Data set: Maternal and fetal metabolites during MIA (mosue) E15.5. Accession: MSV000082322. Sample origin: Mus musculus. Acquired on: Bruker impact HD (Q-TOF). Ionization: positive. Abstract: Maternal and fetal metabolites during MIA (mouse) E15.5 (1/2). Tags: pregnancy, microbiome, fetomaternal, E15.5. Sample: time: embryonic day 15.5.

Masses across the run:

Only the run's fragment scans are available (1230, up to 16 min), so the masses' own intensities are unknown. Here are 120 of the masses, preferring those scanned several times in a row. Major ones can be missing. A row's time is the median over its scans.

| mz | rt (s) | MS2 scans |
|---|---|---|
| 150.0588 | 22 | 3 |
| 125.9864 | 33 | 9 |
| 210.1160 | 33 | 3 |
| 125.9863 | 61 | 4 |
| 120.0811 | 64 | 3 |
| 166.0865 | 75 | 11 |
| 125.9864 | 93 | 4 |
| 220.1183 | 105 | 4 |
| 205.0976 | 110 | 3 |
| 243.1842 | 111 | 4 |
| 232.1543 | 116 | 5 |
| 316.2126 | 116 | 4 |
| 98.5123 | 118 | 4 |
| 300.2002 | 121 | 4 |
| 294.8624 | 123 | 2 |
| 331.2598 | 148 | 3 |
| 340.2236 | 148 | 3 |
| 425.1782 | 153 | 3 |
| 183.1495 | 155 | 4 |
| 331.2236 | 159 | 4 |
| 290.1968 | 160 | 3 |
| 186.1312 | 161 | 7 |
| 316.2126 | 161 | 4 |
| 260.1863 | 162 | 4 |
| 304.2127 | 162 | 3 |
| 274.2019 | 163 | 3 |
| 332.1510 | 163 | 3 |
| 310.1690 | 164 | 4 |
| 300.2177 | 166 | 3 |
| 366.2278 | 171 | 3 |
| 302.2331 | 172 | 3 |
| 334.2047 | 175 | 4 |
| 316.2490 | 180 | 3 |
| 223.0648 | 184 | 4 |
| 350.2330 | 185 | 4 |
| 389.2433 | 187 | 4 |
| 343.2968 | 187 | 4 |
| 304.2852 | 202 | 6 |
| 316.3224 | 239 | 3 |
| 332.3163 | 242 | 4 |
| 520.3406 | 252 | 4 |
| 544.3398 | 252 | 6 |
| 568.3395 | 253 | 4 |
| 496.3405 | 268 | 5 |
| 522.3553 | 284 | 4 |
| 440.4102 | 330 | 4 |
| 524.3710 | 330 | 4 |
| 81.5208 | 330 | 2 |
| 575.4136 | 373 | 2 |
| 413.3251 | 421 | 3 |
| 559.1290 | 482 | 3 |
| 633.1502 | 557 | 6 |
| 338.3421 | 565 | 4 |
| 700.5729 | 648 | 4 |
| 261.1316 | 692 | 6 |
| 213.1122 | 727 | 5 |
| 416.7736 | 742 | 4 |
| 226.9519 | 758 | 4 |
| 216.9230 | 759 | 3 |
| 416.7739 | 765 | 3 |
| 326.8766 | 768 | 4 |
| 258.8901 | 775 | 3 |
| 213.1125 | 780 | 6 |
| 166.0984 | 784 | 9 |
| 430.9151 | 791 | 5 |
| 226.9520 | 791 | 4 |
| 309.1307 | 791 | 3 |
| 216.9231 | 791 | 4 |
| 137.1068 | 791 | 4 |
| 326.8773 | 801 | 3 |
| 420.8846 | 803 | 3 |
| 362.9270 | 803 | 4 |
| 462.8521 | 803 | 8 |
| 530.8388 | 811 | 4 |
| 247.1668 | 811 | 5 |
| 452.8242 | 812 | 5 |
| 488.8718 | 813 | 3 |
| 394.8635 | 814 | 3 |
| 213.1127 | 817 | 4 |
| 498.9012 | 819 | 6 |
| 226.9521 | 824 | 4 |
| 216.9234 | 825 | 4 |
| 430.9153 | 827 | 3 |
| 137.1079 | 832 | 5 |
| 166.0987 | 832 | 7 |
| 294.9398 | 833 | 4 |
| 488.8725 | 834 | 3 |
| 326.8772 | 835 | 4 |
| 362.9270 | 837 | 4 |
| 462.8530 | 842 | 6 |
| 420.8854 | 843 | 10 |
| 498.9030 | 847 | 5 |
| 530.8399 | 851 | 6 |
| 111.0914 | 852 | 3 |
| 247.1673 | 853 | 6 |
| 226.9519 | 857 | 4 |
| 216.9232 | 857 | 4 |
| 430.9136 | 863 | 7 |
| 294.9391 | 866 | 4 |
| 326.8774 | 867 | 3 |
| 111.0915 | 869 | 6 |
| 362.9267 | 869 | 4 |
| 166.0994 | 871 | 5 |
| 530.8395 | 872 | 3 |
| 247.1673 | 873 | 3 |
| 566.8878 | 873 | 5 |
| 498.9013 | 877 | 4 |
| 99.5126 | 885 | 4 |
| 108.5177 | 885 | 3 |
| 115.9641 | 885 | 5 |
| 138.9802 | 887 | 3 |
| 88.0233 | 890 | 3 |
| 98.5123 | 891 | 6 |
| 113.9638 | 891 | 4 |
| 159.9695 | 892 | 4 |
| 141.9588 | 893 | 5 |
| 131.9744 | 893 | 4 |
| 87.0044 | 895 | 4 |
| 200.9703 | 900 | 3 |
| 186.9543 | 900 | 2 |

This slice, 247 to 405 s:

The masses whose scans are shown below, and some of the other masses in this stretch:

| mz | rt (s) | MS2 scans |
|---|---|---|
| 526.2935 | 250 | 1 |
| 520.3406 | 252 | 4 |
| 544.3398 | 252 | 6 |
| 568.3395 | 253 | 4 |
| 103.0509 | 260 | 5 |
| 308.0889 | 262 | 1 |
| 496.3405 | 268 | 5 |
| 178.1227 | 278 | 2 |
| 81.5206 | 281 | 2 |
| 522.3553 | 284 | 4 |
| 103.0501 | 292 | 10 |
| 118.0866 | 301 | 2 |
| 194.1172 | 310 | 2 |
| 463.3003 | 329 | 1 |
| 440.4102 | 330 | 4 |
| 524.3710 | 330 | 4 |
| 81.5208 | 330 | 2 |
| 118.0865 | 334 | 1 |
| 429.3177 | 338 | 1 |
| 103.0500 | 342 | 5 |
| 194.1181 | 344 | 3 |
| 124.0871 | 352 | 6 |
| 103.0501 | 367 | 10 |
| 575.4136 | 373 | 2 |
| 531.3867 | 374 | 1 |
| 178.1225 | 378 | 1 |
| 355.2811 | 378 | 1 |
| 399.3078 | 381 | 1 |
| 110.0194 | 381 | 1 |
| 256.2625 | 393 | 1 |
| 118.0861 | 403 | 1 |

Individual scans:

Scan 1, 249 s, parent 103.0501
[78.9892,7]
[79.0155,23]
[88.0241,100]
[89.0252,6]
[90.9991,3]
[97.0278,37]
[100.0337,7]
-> Best ion formula, uncertain: C3H7N2O2+. A better scan would help confirm this. Some main peaks are unassigned, so the spectrum may be mixed.

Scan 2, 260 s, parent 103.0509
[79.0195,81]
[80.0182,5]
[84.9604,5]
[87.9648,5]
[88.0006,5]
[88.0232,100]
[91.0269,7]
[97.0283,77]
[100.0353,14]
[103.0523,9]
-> Best ion formula, uncertain: C3H7N2O2+. A better scan would help confirm this. Some main peaks are unassigned, so the spectrum may be mixed.

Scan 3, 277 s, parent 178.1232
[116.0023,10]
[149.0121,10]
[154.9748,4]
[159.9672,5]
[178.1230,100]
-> Ion formula C11H16NO+; adduct and structure open. A better scan would help confirm this.

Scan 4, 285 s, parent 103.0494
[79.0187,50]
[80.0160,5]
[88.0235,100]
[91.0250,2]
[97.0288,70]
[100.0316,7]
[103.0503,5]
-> Best ion formula, uncertain: C3H7N2O2+. A better scan would help confirm this. Some main peaks are unassigned, so the spectrum may be mixed.

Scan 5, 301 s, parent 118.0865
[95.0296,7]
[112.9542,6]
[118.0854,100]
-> Best ion formula, uncertain: C5H12NO2+. A better scan would help confirm this.

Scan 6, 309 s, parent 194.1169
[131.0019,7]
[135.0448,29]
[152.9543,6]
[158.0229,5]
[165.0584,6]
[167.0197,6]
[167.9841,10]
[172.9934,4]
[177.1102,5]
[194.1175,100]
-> Best ion formula, uncertain: C11H16NO2+.

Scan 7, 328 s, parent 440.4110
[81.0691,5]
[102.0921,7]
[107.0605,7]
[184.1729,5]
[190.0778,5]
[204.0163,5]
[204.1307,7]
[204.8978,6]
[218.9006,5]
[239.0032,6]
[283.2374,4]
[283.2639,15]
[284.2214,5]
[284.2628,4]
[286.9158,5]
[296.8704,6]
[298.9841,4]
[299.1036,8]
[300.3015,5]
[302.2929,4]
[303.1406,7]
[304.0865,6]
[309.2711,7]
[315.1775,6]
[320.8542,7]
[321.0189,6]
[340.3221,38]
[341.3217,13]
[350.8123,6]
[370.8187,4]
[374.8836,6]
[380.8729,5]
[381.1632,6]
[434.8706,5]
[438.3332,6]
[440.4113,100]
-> Best ion formula, uncertain: C27H54NO3+. A better scan would help confirm this.

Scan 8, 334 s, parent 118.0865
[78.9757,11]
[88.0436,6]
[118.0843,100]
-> Best ion formula, uncertain: C5H12NO2+. A better scan would help confirm this.

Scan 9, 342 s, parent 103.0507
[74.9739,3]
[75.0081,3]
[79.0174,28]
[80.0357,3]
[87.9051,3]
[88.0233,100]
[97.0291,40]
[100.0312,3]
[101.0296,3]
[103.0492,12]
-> Best ion formula, uncertain: C3H7N2O2+. Some main peaks are unassigned, so the spectrum may be mixed.

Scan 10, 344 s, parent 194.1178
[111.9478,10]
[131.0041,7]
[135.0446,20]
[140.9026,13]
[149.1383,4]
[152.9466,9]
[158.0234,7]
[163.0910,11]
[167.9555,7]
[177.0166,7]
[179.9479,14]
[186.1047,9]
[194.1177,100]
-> Best ion formula, uncertain: C11H16NO2+. A better scan would help confirm this.

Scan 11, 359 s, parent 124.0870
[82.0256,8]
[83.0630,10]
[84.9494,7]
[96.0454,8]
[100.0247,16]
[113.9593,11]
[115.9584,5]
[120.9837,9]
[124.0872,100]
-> Best ion formula, uncertain: C6H10N3+. A better scan would help confirm this.

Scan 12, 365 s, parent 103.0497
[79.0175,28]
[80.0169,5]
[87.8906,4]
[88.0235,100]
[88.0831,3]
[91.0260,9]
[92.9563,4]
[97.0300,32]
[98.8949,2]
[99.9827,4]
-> Best ion formula, uncertain: C3H7N2O2+. A better scan would help confirm this. Some main peaks are unassigned, so the spectrum may be mixed.

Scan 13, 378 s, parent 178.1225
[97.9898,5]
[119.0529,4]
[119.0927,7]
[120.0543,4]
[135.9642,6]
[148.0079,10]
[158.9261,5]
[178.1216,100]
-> Ion formula C11H16NO+; adduct and structure open. A better scan would help confirm this.

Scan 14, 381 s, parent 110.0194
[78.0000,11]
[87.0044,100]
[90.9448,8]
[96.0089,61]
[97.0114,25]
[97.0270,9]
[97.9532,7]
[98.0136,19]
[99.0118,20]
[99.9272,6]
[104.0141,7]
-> Reads as inorganic or metal-containing ion. Confidence 0.81.

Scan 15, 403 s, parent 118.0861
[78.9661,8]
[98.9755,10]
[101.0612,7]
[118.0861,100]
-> Ion formula C5H12NO2+; adduct and structure open.

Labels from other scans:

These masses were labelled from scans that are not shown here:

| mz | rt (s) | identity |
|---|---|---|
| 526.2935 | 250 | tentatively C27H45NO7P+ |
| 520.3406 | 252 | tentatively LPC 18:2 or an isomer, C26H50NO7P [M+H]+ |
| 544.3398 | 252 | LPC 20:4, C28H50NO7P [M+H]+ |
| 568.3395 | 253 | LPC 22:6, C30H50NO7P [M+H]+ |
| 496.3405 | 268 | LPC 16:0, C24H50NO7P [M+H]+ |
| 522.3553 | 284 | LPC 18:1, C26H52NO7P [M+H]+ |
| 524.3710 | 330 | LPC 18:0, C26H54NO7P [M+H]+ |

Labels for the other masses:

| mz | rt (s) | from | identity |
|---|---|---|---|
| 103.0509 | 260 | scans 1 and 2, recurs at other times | tentatively C3H7N2O2+ (the spectrum may be mixed) (perhaps background, or a peak's tail) |
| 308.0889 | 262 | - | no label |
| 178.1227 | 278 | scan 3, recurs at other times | probably C11H16NO+ (perhaps background, or a peak's tail) |
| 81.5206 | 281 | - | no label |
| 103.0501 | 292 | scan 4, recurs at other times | tentatively C3H7N2O2+ (the spectrum may be mixed) (perhaps background, or a peak's tail) |
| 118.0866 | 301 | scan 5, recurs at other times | tentatively C5H12NO2+ (perhaps background, or a peak's tail) |
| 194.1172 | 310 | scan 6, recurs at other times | tentatively C11H16NO2+ (perhaps background, or a peak's tail) |
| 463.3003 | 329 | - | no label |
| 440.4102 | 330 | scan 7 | tentatively C27H54NO3+ |
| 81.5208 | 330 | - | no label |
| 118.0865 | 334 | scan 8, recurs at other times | tentatively C5H12NO2+ (perhaps background, or a peak's tail) |
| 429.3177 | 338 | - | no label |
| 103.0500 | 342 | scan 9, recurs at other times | tentatively C3H7N2O2+ (the spectrum may be mixed) (perhaps background, or a peak's tail) |
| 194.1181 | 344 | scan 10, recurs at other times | tentatively C11H16NO2+ (perhaps background, or a peak's tail) |
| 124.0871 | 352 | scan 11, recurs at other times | tentatively C6H10N3+ (perhaps background, or a peak's tail) |
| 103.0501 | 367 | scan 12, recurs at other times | tentatively C3H7N2O2+ (the spectrum may be mixed) (perhaps background, or a peak's tail) |
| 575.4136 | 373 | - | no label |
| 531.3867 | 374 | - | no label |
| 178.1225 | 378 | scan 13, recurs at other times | probably C11H16NO+ (perhaps background, or a peak's tail) |
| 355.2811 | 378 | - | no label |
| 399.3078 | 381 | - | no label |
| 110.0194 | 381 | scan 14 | probably an inorganic or metal-containing ion |
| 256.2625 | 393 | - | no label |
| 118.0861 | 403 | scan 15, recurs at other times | probably C5H12NO2+ (perhaps background, or a peak's tail) |